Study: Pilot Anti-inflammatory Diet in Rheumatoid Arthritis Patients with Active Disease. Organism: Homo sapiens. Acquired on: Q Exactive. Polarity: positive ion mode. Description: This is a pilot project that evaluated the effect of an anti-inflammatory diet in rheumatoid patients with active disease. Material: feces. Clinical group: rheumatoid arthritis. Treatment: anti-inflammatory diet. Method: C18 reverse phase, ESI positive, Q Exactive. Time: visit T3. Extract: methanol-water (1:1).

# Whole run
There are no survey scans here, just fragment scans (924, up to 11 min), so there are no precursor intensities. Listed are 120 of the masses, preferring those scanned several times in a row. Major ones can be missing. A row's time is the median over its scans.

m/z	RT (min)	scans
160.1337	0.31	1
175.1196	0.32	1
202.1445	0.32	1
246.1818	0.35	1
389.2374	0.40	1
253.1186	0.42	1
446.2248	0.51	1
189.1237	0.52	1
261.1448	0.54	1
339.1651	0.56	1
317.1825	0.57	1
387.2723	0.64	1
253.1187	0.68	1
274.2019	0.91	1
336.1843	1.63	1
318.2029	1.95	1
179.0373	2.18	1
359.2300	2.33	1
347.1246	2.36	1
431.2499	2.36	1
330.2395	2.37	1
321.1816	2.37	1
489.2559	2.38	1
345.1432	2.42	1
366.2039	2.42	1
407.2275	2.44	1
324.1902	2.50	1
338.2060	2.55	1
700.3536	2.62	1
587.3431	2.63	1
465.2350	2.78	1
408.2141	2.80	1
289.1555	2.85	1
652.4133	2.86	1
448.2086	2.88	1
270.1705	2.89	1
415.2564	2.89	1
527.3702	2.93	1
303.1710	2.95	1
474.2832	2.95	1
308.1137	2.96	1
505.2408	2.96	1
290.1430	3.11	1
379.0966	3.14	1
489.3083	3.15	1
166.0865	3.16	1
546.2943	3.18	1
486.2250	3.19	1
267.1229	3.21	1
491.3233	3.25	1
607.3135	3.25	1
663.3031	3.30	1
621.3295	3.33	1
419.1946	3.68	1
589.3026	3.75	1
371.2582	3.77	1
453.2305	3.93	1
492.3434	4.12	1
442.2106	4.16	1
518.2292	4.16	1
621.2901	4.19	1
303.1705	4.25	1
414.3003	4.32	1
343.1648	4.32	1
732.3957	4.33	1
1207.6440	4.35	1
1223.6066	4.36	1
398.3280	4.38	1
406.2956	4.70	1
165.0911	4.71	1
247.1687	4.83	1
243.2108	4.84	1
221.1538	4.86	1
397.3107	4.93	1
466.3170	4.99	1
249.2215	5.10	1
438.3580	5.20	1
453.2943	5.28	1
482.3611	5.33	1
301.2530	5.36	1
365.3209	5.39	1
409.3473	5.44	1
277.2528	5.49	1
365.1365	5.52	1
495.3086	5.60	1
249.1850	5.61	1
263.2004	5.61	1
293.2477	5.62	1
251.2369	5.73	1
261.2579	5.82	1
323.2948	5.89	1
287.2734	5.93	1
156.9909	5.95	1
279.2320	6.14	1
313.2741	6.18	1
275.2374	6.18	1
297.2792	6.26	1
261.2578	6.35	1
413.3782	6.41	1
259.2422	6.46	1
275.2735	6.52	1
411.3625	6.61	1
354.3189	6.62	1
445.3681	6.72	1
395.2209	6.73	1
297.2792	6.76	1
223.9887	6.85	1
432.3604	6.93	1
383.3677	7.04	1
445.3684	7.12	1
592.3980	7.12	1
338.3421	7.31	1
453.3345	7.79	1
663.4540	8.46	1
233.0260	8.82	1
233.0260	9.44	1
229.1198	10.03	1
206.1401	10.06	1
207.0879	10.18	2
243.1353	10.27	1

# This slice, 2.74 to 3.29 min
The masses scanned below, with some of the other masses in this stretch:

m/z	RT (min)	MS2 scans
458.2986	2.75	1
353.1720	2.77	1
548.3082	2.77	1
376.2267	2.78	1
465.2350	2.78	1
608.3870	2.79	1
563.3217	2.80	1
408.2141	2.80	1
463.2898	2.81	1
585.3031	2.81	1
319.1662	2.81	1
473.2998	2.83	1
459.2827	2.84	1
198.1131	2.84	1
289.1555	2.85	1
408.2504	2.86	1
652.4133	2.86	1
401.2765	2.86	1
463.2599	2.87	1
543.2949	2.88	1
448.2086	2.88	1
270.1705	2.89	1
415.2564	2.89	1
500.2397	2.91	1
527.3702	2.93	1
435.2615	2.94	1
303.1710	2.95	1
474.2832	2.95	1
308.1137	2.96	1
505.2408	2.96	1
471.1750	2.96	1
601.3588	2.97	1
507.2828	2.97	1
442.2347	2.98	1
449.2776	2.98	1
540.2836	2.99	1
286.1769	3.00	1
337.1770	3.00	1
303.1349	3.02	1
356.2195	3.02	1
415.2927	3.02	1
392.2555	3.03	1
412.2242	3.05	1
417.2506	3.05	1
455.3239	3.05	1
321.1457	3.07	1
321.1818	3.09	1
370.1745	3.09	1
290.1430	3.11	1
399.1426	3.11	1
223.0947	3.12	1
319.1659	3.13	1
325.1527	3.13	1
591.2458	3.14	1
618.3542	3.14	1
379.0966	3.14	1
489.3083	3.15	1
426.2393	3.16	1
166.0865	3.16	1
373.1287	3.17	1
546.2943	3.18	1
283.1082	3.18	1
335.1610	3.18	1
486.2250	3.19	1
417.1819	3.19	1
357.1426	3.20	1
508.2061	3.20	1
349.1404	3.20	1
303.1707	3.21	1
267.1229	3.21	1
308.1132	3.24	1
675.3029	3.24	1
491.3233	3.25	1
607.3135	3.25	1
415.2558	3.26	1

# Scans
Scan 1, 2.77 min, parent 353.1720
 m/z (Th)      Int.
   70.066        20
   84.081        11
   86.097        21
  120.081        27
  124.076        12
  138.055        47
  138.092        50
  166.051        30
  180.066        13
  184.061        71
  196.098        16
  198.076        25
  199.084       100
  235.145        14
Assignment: Tentative composition C17H25N2O6+. This ion alone may not settle the call.

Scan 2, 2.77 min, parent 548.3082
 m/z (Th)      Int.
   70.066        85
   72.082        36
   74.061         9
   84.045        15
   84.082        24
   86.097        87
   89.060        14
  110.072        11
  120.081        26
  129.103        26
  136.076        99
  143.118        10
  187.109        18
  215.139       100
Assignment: Candidate ion formulas, none certain: C27H42N5O7+, score 0.11. Low-mass fragments fit 136.076 C8H10NO+, 120.081 C8H10N+, 86.097 C5H12N+, 72.082 C4H10N+, 70.066 C4H8N+.

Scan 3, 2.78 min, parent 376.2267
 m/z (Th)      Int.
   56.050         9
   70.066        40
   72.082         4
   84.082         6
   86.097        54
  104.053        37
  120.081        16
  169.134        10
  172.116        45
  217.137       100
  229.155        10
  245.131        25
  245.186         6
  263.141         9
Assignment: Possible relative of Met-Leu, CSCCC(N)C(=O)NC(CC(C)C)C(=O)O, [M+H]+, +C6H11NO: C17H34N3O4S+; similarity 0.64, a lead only. Candidate ion formulas, none certain: C17H34N3O4S+, score 0.40. Low-mass fragments fit 120.081 C8H10N+, 86.097 C5H12N+, 84.082 C5H10N+, 70.066 C4H8N+, 56.050 C3H6N+.

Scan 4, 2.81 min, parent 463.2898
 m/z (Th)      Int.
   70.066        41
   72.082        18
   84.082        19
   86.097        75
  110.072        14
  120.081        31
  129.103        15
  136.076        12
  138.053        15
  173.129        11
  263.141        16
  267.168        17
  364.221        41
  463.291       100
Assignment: Ion C22H40N4NaO5+, likely [M+Na]+ of C22H40N4O5; structure open.

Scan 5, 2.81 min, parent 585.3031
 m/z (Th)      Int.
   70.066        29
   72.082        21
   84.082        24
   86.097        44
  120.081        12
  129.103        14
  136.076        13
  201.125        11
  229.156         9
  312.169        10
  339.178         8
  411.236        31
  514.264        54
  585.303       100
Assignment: Low-mass fragments fit 129.103 C6H13N2O+, 86.097 C5H12N+, 84.082 C5H10N+, 72.082 C4H10N+, 70.066 C4H8N+.

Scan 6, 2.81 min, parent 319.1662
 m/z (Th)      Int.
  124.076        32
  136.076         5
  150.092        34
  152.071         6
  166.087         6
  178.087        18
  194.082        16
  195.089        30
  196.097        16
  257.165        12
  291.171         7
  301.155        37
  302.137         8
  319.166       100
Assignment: Composition C17H23N2O4+; not identified further.

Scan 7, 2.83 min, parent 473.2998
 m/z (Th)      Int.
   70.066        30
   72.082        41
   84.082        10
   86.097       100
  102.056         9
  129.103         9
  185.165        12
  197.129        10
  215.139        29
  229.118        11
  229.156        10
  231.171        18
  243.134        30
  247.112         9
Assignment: Ion C22H41N4O7+, likely [M+H]+ of C22H40N4O7; structure open.

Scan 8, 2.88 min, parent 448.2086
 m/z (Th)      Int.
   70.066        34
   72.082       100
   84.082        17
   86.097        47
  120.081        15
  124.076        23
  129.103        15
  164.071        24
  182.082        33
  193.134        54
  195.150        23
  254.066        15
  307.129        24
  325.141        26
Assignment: Ion C22H30N3O7+, likely [M+H]+ of C22H29N3O7; structure open.

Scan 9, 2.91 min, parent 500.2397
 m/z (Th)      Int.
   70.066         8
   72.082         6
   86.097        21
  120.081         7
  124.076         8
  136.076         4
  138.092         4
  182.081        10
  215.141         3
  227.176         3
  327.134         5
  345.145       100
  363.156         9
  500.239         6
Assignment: Candidate ion formulas, none certain: C26H34N3O7+, score 0.34. Low-mass fragments fit 124.076 C7H10NO+, 120.081 C8H10N+, 86.097 C5H12N+, 72.082 C4H10N+, 70.066 C4H8N+.

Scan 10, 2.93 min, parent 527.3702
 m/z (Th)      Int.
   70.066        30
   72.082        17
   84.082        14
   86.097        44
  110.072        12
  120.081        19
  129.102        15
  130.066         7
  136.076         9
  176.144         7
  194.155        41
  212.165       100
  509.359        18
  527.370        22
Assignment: Candidate ion formulas, none certain: C28H51N2O7+, score 0.87. The first would be C28H50N2O7 as [M+H]+. Low-mass fragments fit 120.081 C8H10N+, 86.097 C5H12N+, 84.082 C5H10N+, 72.082 C4H10N+, 70.066 C4H8N+.

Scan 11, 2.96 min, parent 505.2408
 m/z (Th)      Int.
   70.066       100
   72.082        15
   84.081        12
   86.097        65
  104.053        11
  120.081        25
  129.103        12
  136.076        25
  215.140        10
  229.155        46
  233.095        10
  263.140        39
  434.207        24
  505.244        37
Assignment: Tentative composition C26H34N4NaO5+. This ion alone may not settle the call.

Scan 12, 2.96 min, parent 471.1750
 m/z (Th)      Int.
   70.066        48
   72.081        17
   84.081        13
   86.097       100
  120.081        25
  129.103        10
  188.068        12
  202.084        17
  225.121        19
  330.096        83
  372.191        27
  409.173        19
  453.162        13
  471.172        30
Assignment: Candidate ion formulas, none certain: C22H28N2NaO8+, score 0.21. Low-mass fragments fit 120.081 C8H10N+, 86.097 C5H12N+, 84.081 C5H10N+, 72.081 C4H10N+, 70.066 C4H8N+.

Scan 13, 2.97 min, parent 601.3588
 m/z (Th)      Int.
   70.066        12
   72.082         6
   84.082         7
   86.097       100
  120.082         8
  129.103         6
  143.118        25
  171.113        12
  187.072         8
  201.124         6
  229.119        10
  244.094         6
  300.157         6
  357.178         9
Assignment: Ion C27H49N6O9+, likely [M+H]+ of C27H48N6O9; structure open.

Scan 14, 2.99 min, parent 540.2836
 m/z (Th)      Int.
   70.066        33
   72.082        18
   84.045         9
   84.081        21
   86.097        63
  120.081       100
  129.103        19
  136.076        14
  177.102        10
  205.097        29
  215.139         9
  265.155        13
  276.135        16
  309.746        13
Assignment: Low-mass fragments fit 129.103 C6H13N2O+, 120.081 C8H10N+, 86.097 C5H12N+, 84.081 C5H10N+, 70.066 C4H8N+.

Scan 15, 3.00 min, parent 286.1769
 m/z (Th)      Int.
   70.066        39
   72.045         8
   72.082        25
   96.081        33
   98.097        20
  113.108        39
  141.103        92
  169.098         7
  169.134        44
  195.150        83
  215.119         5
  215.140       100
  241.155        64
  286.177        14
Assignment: Ion C13H24N3O4+, likely [M+H]+ of C13H23N3O4; structure open. Likely class: Carboxylic acids and derivatives.
Possible structures for C13H23N3O4 [M+H]+ (probability):
- Ala-Pro-Val, CC(N)C(=O)N1CCCC1C(=O)NC(C(=O)O)C(C)C 0.31
- CC1NC(C)(C)N(CC(=O)NC(C(=O)O)C(C)C)C1=O 0.03
- none of these 0.66

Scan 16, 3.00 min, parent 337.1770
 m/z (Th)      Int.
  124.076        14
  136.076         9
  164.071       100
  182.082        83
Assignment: Tentative composition C17H25N2O5+. This scan alone may not settle the call.

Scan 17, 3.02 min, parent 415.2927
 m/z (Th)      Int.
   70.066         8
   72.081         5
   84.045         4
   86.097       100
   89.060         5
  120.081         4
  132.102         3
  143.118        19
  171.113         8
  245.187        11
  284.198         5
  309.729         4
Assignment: [M+H]+ of C20H38N4O5; a weak lead is CC(C)CC(NC(=O)C(CC(C)C)NC(=O)C(NC(=O)C(C)N)C(C)C)C(=O)O or something close to it. Likely class: Polypeptides.

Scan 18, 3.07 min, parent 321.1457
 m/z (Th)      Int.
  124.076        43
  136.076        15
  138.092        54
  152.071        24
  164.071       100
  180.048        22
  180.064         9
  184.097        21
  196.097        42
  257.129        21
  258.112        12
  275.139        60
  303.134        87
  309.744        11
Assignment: Tentative composition C16H21N2O5+.

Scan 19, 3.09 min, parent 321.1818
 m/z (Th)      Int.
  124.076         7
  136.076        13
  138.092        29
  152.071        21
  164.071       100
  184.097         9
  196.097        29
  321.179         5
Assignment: Tentative composition C17H25N2O4+. This scan alone may not settle the call.

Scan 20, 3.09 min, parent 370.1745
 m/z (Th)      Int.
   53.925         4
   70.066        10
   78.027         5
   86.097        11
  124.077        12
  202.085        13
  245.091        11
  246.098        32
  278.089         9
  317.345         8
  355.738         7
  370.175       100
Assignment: Low-mass fragments fit 124.077 C7H10NO+, 86.097 C5H12N+.

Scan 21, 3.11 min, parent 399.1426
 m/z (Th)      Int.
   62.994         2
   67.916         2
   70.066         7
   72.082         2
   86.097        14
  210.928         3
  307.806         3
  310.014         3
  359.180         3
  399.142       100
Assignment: Low-mass fragments fit 86.097 C5H12N+, 72.082 C4H10N+, 70.066 C4H8N+.

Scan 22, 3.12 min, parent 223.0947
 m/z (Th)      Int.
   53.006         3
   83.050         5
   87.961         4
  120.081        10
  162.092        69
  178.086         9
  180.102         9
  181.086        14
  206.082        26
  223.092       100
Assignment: Low-mass fragments fit 120.081 C8H10N+, 83.050 C5H7O+.

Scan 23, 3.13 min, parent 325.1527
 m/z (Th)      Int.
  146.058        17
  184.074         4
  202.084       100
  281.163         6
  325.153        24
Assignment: Ion C17H22N2NaO3+, likely [M+Na]+ of C17H22N2O3; structure open.

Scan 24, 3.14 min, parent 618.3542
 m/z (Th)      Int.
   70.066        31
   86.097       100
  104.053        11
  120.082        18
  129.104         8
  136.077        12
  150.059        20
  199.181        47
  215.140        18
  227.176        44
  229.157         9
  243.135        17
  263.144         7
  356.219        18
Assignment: Low-mass fragments fit 136.077 C8H10NO+, 120.082 C8H10N+, 86.097 C5H12N+, 70.066 C4H8N+.

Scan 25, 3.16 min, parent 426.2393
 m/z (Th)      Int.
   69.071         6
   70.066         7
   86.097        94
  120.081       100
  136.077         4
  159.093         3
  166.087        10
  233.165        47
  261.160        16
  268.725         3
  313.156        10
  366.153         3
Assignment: Ion C24H32N3O4+, likely [M+H]+ of C24H31N3O4; structure open. Likely class: Polypeptides.
Possible structures for C24H31N3O4 [M+H]+ (probability):
- Phe-Leu-Phe, CC(C)CC(NC(=O)C(N)Cc1ccccc1)C(=O)NC(Cc1ccccc1)C(=O)O 0.25
- Leu-Phe-Phe, CC(C)CC(N)C(=O)NC(Cc1ccccc1)C(=O)NC(Cc1ccccc1)C(=O)O 0.14
- Phe-Phe-Leu, CC(C)CC(NC(=O)C(Cc1ccccc1)NC(=O)C(N)Cc1ccccc1)C(=O)O 0.04
- Phe-Ile-Phe, CCC(C)C(NC(=O)C(N)Cc1ccccc1)C(=O)NC(Cc1ccccc1)C(=O)O 0.03
- none of these 0.54

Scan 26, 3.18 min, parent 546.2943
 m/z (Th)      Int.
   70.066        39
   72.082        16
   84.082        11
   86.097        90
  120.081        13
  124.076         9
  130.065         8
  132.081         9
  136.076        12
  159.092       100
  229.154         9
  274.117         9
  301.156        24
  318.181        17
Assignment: Low-mass fragments fit 159.092 C10H11N2+, 120.081 C8H10N+, 86.097 C5H12N+, 72.082 C4H10N+, 70.066 C4H8N+.

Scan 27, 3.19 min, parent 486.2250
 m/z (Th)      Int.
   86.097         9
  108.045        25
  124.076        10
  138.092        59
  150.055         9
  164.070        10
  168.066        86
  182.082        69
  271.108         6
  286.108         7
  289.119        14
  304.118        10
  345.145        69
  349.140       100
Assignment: Candidate ion formulas, none certain: C25H32N3O7+, score 0.08. Low-mass fragments fit 138.092 C8H12NO+, 124.076 C7H10NO+, 108.045 C6H6NO+, 86.097 C5H12N+.

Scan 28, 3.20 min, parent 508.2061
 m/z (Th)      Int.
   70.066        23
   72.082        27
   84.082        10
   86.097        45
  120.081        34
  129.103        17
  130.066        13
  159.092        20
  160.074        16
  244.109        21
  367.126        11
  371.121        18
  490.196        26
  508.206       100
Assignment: Mass differences fit H2O to 490.196. Low-mass fragments fit 159.092 C10H11N2+, 120.081 C8H10N+, 86.097 C5H12N+, 72.082 C4H10N+, 70.066 C4H8N+.

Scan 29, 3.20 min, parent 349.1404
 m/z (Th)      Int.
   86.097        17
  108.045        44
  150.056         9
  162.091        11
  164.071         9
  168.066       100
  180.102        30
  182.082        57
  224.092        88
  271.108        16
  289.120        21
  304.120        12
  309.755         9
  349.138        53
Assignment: Candidate ion formulas, none certain: C17H21N2O6+, score 0.62. The first would be C17H20N2O6 as [M+H]+. Mass differences fit CH3NO to 304.120, C2H4O2 to 289.120. Low-mass fragments fit 108.045 C6H6NO+, 86.097 C5H12N+.

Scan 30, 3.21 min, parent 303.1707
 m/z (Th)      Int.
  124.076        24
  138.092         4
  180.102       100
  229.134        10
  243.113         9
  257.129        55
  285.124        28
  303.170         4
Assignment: Comes out with scan 23, and together they fit one molecule, C17H22N2O3, as [M+Na]+ there and [M+H]+ here. The ion is then C17H23N2O3+.

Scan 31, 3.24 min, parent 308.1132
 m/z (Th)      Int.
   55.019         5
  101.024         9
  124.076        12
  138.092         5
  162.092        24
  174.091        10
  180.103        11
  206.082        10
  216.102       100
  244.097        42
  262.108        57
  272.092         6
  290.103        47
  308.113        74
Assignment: Ion C15H18NO6+, likely [M+H]+ of C15H17NO6; structure open.

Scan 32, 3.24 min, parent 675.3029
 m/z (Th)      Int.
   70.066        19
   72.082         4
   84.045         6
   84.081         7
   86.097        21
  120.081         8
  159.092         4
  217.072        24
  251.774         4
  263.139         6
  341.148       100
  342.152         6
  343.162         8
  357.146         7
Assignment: Low-mass fragments fit 120.081 C8H10N+, 86.097 C5H12N+, 84.081 C5H10N+, 84.045 C4H6NO+, 70.066 C4H8N+.

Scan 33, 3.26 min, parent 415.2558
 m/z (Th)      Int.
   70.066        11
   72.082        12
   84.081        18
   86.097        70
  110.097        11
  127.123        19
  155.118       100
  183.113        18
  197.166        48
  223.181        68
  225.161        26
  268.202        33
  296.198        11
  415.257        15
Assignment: Tentative composition C19H35N4O6+.

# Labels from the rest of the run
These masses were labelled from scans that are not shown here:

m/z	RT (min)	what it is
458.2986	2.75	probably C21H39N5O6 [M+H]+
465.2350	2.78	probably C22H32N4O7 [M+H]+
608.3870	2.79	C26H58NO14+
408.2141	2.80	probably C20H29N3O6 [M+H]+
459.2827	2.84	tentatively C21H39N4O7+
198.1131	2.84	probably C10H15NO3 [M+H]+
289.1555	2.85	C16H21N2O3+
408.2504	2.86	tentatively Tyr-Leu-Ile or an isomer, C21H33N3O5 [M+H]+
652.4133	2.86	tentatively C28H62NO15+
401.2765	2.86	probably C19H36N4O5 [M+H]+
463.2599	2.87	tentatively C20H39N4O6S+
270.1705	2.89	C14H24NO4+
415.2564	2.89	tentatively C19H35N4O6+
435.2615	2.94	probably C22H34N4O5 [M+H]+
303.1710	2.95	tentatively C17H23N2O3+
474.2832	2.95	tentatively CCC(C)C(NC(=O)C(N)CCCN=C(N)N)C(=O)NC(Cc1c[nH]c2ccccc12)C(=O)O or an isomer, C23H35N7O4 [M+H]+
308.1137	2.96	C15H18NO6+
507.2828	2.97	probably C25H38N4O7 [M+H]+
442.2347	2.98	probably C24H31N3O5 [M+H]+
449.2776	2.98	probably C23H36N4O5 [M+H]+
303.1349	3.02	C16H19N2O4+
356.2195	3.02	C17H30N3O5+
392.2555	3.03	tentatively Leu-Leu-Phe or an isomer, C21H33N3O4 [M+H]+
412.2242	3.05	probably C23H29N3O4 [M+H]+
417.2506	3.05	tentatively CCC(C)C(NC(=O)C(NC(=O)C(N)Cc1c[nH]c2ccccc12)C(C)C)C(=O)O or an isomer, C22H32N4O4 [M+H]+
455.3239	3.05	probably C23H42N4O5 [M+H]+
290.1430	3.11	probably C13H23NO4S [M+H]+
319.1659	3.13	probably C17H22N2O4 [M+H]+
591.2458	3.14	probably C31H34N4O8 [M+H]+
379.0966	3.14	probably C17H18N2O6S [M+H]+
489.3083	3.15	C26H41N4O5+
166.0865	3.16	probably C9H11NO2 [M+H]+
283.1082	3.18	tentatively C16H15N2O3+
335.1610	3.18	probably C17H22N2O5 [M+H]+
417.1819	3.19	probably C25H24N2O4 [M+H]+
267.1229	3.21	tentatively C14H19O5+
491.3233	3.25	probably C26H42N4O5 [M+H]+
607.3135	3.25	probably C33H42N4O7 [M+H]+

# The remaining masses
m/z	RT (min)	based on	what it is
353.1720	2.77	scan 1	tentatively C17H25N2O6+
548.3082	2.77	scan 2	unassigned
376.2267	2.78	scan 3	unassigned
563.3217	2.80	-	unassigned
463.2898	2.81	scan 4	probably C22H40N4O5 [M+Na]+
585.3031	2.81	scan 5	unassigned
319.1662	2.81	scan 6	C17H23N2O4+
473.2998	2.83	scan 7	probably C22H40N4O7 [M+H]+
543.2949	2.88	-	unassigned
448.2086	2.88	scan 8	probably C22H29N3O7 [M+H]+
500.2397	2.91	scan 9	unassigned
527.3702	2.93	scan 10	unassigned
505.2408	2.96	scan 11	tentatively C26H34N4NaO5+
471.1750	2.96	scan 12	unassigned
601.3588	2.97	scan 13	probably C27H48N6O9 [M+H]+
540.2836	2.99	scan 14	unassigned
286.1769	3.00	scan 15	probably C13H23N3O4 [M+H]+
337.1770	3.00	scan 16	tentatively C17H25N2O5+
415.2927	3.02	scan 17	tentatively CC(C)CC(NC(=O)C(CC(C)C)NC(=O)C(NC(=O)C(C)N)C(C)C)C(=O)O or an isomer, C20H38N4O5 [M+H]+
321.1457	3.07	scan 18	tentatively C16H21N2O5+
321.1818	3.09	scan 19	tentatively C17H25N2O4+
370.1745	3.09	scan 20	unassigned
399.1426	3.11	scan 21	unassigned
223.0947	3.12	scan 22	unassigned
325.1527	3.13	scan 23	probably C17H22N2O3 [M+Na]+
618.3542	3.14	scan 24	unassigned
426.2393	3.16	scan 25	probably C24H31N3O4 [M+H]+
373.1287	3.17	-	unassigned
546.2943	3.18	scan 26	unassigned
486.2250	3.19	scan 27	unassigned
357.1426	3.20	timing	probably [M+Na]+ of the molecule that gives 335.1610 (C17H22N2O5)
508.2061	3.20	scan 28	unassigned
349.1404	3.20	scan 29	unassigned
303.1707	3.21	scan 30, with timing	probably [M+H]+ of the molecule that gives 325.1527 (C17H22N2O3)
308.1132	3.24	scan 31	probably C15H17NO6 [M+H]+
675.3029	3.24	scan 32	unassigned
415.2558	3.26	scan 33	tentatively C19H35N4O6+

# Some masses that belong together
- At 3.13 min, 2 masses probably come from one molecule, C17H22N2O3: 325.1527 [M+Na]+ and 303.1707 [M+H]+.
- At 3.18 min, 2 masses probably come from one molecule, C17H22N2O5: 335.1610 [M+H]+ and 357.1426 [M+Na]+.